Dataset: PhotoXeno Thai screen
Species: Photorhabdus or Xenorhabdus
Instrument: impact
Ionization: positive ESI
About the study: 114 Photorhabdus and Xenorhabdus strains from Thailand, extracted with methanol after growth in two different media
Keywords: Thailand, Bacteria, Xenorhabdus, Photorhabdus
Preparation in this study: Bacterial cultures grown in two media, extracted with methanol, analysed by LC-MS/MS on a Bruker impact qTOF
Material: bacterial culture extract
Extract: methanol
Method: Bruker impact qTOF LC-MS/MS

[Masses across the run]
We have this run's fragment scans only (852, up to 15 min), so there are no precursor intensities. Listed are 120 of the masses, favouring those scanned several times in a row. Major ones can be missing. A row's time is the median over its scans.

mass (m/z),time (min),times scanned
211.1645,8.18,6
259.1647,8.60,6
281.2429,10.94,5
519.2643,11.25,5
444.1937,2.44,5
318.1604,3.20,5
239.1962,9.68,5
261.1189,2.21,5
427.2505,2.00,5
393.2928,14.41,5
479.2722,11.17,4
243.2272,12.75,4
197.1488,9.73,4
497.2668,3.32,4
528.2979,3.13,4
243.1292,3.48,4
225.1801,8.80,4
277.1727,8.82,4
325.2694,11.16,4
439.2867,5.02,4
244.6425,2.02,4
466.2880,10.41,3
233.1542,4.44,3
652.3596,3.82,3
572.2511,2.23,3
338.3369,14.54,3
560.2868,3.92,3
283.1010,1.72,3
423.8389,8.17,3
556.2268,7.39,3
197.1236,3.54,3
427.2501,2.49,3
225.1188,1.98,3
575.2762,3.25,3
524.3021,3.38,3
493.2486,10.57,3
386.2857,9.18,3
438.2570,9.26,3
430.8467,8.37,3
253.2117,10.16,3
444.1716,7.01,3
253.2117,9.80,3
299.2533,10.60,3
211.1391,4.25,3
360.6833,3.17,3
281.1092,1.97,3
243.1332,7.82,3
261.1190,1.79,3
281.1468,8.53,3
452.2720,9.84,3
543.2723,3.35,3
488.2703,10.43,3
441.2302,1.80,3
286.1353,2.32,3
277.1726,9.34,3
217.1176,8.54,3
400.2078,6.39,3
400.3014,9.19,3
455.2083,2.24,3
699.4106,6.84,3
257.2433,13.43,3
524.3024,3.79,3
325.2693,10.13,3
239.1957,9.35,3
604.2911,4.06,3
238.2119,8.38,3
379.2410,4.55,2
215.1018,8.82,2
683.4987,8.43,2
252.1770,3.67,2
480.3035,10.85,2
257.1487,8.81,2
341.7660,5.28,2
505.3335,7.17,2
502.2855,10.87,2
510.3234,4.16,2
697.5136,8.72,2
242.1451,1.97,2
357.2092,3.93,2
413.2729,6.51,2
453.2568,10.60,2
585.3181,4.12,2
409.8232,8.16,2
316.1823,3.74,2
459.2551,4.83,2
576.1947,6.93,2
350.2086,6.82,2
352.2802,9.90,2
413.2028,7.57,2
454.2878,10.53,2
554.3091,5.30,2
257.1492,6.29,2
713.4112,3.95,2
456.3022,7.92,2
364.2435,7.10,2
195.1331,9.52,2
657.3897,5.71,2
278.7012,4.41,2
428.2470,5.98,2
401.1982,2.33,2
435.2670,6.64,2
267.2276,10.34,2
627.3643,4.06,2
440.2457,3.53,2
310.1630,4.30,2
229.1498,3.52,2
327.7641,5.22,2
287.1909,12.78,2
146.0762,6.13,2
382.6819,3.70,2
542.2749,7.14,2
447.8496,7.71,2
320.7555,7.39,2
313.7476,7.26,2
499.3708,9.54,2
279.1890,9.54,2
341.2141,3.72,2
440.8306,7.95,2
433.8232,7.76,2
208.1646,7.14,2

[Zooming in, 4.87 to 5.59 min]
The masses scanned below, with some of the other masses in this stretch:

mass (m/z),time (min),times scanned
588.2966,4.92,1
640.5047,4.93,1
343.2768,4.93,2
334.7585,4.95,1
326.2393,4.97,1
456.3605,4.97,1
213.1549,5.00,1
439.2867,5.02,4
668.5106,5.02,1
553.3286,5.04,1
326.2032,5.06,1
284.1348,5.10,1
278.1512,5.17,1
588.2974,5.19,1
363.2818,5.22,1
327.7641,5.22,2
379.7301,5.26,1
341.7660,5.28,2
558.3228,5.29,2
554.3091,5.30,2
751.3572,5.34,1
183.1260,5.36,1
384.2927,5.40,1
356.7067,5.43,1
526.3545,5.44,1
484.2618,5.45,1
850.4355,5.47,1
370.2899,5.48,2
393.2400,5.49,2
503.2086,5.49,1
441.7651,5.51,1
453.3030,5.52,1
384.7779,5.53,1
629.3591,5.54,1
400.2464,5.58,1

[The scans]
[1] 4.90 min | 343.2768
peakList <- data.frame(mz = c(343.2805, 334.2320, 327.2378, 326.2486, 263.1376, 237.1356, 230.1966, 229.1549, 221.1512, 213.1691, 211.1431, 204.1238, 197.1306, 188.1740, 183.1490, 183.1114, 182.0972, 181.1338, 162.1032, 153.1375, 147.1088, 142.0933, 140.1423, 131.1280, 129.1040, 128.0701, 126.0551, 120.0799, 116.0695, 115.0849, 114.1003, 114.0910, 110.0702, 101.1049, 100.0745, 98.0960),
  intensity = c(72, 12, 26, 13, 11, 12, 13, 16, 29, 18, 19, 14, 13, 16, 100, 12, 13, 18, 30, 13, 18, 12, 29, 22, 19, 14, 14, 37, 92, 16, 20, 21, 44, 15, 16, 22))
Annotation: Tentative composition C16H35N6O2+. A better scan would help confirm this.
Assigned peaks:
- 98.0960 = C6H12N+
- 100.0745 = C5H10NO+
- 101.1049 = C5H13N2+
- 110.0702 = C5H8N3+
- 114.0910 = C6H12NO+
- 114.1003 = C5H12N3+
- 115.0849 = C5H11N2O+
- 116.0695 = C5H10NO2+
- 120.0799 = C8H10N+
- 126.0551 = C6H8NO2+
- 128.0701 = C6H10NO2+
- 131.1280 = C5H15N4+
- 140.1423 = C9H18N+
- 153.1375 = C9H17N2+
- 181.1338 = C10H17N2O+
- 182.0972 = C13H12N+
- 183.1114 = C9H15N2O2+
- 183.1490 = C10H19N2O+
- 188.1740 = C9H22N3O+
- 211.1431 = C11H19N2O2+
- 213.1691 = C10H21N4O+
- 230.1966 = C10H24N5O+
- 343.2805 = C16H35N6O2+ (precursor)

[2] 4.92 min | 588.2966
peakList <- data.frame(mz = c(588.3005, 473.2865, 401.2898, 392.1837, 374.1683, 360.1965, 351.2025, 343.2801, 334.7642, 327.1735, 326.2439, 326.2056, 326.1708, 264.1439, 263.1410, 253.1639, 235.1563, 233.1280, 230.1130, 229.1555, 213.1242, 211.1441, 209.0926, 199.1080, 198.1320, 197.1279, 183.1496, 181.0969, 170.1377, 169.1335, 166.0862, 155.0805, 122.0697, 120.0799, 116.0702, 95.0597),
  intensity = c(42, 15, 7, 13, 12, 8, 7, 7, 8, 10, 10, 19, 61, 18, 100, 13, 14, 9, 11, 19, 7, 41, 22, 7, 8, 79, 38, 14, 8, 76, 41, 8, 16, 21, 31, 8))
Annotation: Ion C29H42N5O8+, likely [M+H]+ of C29H41N5O8; structure open. A better scan would help confirm this.
Assigned peaks:
- 95.0597 = C5H7N2+
- 116.0702 = C5H10NO2+
- 120.0799 = C8H10N+
- 122.0697 = C6H8N3+
- 155.0805 = C7H11N2O2+
- 166.0862 = C9H12NO2+
- 169.1335 = C9H17N2O+
- 181.0969 = C9H13N2O2+
- 183.1496 = C10H19N2O+
- 197.1279 = C10H17N2O2+
- 199.1080 = C9H15N2O3+
- 211.1441 = C11H19N2O2+
- 230.1130 = C9H16N3O4+
- 233.1280 = C13H17N2O2+
- 235.1563 = C12H19N4O+
- 263.1410 = C19H19O+
- 588.3005 = C29H42N5O8+ (precursor)
Ranked candidates for C29H41N5O8 [M+H]+:
- CC(C)C(NC(=O)C1CCCN1)C(=O)NC(CCC(=O)O)C(=O)N1CCCC1C(=O)NC(Cc1ccccc1)C(=O)O, p=44%
- other, p=56%

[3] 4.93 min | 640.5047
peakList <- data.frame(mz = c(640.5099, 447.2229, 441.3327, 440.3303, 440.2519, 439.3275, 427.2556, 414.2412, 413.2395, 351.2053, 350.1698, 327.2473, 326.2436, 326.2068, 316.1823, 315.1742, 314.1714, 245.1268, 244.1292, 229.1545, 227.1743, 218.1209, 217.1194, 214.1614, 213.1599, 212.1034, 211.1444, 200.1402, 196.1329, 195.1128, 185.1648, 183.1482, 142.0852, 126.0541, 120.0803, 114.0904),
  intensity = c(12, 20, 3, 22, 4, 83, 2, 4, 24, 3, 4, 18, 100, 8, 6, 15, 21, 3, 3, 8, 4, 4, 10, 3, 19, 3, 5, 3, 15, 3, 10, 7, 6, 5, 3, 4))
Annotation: Ion C33H66N7O5+, likely [M+H]+ of C33H65N7O5; structure open. A better scan would help confirm this.
Assigned peaks:
- 114.0904 = C6H12NO+
- 126.0541 = C6H8NO2+
- 142.0852 = C7H12NO2+
- 183.1482 = C10H19N2O+
- 185.1648 = C10H21N2O+
- 196.1329 = C11H18NO2+
- 213.1599 = C11H21N2O2+
- 229.1545 = C11H21N2O3+
- 439.3275 = C23H43N4O4+
- 640.5099 = C33H66N7O5+ (precursor)

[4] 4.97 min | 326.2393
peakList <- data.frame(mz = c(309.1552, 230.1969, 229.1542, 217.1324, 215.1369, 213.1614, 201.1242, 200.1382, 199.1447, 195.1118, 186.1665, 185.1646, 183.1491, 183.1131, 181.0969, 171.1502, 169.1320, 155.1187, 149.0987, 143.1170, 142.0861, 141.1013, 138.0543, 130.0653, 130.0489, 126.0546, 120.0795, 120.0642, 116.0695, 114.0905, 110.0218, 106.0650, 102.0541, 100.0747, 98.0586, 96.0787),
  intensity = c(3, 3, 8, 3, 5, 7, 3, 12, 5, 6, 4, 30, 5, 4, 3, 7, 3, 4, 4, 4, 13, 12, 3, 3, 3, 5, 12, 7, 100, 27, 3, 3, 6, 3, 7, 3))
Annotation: By mass alone: 171.1502 C9H19N2O+, 120.0642 C4H10NO3+, 116.0695 C5H10NO2+, 102.0541 C4H8NO2+. Tentative formulas, best first: C17H32N3O3+, score 0.09.

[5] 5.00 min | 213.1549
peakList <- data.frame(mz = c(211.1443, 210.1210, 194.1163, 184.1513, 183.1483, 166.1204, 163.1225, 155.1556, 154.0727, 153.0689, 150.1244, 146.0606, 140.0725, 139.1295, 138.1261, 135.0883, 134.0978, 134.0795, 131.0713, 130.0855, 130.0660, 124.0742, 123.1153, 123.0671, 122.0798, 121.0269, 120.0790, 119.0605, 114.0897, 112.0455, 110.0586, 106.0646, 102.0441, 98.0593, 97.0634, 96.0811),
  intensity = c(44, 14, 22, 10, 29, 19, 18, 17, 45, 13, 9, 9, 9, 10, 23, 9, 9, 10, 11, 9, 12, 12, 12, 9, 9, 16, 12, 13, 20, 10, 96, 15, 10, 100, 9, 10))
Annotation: By mass alone: 122.0798 C4H12NO3+.

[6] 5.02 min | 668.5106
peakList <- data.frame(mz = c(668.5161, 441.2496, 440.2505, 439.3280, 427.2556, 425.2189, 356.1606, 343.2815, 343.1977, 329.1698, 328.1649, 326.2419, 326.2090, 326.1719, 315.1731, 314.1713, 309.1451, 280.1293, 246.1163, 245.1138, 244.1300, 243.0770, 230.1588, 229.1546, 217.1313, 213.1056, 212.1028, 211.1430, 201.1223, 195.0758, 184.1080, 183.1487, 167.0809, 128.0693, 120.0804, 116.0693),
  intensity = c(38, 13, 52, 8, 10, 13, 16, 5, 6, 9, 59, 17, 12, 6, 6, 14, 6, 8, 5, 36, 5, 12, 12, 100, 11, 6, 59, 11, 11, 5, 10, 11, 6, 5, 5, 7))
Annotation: Ion C33H66N9O5+, likely [M+H]+ of C33H65N9O5; structure open. A better scan would help confirm this.
Assigned peaks:
- 116.0693 = C5H10NO2+
- 120.0804 = C8H10N+
- 128.0693 = C6H10NO2+
- 167.0809 = C8H11N2O2+
- 183.1487 = C10H19N2O+
- 184.1080 = C8H14N3O2+
- 195.0758 = C9H11N2O3+
- 201.1223 = C9H17N2O3+
- 211.1430 = C11H19N2O2+
- 212.1028 = C9H14N3O3+
- 217.1313 = C13H17N2O+
- 441.2496 = C18H33N8O5+
- 668.5161 = C33H66N9O5+ (precursor)
Ranked candidates for C33H65N9O5 [M+H]+:
- mevalagmapeptide, CNC(C(=O)NC(C(=O)N(C)C(C(=O)N(C)C(C(=O)NC(C(=O)NCCCCN=C(N)N)C(C)C)C(C)C)C(C)C)C(C)C)C(C)C, p=24%
- other, p=76%

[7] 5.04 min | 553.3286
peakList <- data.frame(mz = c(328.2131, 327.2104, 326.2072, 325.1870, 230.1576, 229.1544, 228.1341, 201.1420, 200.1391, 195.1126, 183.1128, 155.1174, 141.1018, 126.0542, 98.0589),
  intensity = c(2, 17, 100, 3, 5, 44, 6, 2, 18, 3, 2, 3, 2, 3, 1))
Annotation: Tentatively CCC(C)C(NC(=O)C(N)CC(N)=O)C(=O)N1CCCC1C(=O)N1CCCC1C(=O)NC(CC(C)C)C(=O)O or a related isomer (C26H44N6O7, [M+H]+).
Assigned peaks:
- 200.1391 = C9H18N3O2+
- 228.1341 = C10H18N3O3+
- 229.1544 = C11H21N2O3+

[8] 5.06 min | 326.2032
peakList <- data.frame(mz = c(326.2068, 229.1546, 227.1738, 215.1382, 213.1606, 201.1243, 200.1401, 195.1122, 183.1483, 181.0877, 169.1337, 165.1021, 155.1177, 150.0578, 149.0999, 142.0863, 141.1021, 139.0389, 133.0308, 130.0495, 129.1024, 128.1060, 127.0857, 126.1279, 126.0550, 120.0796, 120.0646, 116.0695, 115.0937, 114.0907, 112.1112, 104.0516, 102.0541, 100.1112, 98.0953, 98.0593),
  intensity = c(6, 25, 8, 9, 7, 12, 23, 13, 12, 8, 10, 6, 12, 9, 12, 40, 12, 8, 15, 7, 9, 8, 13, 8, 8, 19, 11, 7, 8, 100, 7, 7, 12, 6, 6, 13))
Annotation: Tentative composition C16H28N3O4+. A better scan would help confirm this.
Assigned peaks:
- 98.0593 = C5H8NO+
- 98.0953 = C6H12N+
- 100.1112 = C6H14N+
- 102.0541 = C4H8NO2+
- 112.1112 = C7H14N+
- 114.0907 = C6H12NO+
- 116.0695 = C5H10NO2+
- 120.0646 = C4H10NO3+
- 120.0796 = C8H10N+
- 126.0550 = C6H8NO2+
- 126.1279 = C8H16N+
- 127.0857 = C6H11N2O+
- 128.1060 = C7H14NO+
- 129.1024 = C6H13N2O+
- 130.0495 = C5H8NO3+
- 139.0389 = C7H7O3+
- 141.1021 = C7H13N2O+
- 142.0863 = C7H12NO2+
- 155.1177 = C8H15N2O+
- 165.1021 = C9H13N2O+
- 169.1337 = C9H17N2O+
- 183.1483 = C10H19N2O+
- 195.1122 = C10H15N2O2+
- 213.1606 = C11H21N2O2+
- 215.1382 = C10H19N2O3+
- 227.1738 = C12H23N2O2+ (loss of C4H5NO2)
- 229.1546 = C11H21N2O3+ (loss of C5H7NO)
- 326.2068 = C16H28N3O4+ (precursor)

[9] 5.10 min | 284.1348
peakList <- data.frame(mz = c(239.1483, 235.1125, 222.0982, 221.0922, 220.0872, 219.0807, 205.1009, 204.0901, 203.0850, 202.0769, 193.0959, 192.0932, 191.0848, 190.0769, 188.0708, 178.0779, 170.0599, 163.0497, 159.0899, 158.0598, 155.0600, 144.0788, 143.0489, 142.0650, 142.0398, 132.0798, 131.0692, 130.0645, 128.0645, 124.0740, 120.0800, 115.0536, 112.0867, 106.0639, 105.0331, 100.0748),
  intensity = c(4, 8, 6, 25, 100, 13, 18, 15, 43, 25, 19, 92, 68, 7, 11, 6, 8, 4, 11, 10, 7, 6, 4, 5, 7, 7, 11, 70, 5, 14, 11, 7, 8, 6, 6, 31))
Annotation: Reads as calcium adduct ion (CaC10H25N2O3Na+).

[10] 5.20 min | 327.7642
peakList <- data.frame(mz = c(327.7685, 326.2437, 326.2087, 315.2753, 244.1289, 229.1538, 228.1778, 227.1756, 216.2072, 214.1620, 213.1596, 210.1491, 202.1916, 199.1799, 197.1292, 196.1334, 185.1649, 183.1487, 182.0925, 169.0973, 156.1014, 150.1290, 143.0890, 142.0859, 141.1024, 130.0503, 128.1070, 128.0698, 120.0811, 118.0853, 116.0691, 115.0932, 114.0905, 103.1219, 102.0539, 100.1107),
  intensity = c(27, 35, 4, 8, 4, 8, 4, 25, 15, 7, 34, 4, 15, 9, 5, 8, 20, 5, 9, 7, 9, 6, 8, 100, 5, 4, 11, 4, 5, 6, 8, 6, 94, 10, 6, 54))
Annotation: By mass alone: 118.0853 C5H12NO2+, 116.0691 C5H10NO2+, 103.1219 C5H15N2+, 102.0539 C4H8NO2+, 100.1107 C6H14N+.

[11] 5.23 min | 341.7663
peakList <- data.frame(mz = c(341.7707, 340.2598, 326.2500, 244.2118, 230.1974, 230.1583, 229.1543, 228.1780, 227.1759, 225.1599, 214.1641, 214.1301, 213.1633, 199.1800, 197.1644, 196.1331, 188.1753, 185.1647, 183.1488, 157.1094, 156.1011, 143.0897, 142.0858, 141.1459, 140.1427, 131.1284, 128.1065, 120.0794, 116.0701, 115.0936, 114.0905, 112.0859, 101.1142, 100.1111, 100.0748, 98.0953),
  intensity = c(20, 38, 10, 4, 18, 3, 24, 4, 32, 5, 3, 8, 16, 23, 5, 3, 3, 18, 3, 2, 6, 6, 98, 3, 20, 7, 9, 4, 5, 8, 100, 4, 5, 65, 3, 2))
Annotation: By mass alone: 140.1427 C9H18N+, 131.1284 C5H15N4+, 100.1111 C6H14N+.

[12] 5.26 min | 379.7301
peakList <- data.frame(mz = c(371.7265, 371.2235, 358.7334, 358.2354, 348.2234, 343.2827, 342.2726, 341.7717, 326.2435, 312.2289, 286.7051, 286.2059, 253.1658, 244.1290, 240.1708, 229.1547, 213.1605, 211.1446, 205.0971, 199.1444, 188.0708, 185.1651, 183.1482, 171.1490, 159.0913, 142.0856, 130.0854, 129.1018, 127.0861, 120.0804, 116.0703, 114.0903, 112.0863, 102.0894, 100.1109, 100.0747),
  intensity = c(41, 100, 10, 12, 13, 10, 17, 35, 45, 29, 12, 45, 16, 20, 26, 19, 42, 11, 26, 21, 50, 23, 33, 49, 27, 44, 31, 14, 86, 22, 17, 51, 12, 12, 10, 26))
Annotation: By mass alone: 116.0703 C5H10NO2+, 100.1109 C6H14N+.

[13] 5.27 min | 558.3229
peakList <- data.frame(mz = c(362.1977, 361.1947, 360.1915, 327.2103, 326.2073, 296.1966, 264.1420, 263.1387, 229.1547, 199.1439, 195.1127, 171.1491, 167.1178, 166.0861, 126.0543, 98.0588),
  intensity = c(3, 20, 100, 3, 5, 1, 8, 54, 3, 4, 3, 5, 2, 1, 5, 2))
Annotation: Tentatively CC(C)C(N)C(=O)NC(C(=O)N1CCCC1C(=O)N1CCCC1C(=O)NC(Cc1ccccc1)C(=O)O)C(C)C or a related isomer (C29H43N5O6, [M+H]+).
Assigned peaks:
- 126.0543 = C6H8NO2+
- 171.1491 = C9H19N2O+
- 199.1439 = C10H19N2O2+
- 360.1915 = C19H26N3O4+

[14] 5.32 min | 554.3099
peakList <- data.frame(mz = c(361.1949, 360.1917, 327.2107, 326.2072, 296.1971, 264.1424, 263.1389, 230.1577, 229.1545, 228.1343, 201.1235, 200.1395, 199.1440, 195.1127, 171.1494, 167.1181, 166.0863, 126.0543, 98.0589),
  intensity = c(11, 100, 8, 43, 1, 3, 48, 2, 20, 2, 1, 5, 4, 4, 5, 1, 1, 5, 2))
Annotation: Ion C26H44N5O8+, likely [M+H]+ of C26H43N5O8; structure open. A better scan would help confirm this.
Assigned peaks:
- 126.0543 = C6H8NO2+
- 171.1494 = C9H19N2O+
- 195.1127 = C10H15N2O2+
- 229.1545 = C11H21N2O3+

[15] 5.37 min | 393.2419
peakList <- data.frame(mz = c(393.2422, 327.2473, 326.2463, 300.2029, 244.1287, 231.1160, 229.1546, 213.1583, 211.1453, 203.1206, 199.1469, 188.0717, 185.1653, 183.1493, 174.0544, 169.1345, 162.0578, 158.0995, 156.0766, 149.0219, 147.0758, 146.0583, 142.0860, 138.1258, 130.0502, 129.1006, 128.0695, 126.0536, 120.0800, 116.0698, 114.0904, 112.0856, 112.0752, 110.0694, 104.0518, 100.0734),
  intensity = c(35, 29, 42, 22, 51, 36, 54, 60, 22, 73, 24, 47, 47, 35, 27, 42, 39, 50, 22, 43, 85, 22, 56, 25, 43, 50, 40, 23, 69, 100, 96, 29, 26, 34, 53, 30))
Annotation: By mass alone: 169.1345 C9H17N2O+, 116.0698 C5H10NO2+.

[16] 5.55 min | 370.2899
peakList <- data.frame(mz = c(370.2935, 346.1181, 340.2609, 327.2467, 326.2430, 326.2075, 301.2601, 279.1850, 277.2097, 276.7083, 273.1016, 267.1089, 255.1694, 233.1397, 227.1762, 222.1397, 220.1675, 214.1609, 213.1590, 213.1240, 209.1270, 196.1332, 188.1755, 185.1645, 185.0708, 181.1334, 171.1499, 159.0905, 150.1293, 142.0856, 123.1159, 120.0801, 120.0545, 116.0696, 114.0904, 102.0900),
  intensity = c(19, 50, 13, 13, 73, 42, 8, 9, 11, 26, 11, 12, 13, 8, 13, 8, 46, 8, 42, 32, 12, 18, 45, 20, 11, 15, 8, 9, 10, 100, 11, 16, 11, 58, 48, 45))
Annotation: Tentative composition C21H40NO4+.
Assigned peaks:
- 102.0900 = C5H12NO+
- 114.0904 = C6H12NO+
- 116.0696 = C5H10NO2+
- 120.0801 = C8H10N+
- 123.1159 = C9H15+
- 142.0856 = C7H12NO2+
- 196.1332 = C11H18NO2+
- 370.2935 = C21H40NO4+ (precursor)

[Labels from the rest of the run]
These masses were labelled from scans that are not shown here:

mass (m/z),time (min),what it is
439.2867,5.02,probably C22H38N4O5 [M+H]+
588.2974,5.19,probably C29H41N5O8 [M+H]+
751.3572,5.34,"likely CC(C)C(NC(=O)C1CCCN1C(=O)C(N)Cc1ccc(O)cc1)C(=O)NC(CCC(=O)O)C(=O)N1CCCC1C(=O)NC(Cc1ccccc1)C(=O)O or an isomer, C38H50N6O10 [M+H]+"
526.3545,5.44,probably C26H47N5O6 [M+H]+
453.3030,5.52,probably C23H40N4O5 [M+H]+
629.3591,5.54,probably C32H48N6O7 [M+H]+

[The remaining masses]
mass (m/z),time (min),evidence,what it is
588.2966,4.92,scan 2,probably C29H41N5O8 [M+H]+
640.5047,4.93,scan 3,probably C33H65N7O5 [M+H]+
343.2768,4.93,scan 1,tentatively C16H35N6O2+
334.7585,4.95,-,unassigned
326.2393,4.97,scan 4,unassigned
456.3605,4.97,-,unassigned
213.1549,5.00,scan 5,unassigned
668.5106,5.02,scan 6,probably C33H65N9O5 [M+H]+
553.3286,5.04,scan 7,"tentatively CCC(C)C(NC(=O)C(N)CC(N)=O)C(=O)N1CCCC1C(=O)N1CCCC1C(=O)NC(CC(C)C)C(=O)O or an isomer, C26H44N6O7 [M+H]+"
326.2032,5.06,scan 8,tentatively C16H28N3O4+
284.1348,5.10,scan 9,probably a calcium adduct ion
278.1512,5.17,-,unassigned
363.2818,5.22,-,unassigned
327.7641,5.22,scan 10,unassigned
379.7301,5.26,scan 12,unassigned
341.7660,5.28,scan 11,unassigned
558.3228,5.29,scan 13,"tentatively CC(C)C(N)C(=O)NC(C(=O)N1CCCC1C(=O)N1CCCC1C(=O)NC(Cc1ccccc1)C(=O)O)C(C)C or an isomer, C29H43N5O6 [M+H]+"
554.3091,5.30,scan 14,probably C26H43N5O8 [M+H]+
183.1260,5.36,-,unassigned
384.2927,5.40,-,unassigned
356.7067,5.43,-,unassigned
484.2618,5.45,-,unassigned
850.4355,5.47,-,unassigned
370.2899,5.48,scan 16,tentatively C21H40NO4+
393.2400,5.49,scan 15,unassigned
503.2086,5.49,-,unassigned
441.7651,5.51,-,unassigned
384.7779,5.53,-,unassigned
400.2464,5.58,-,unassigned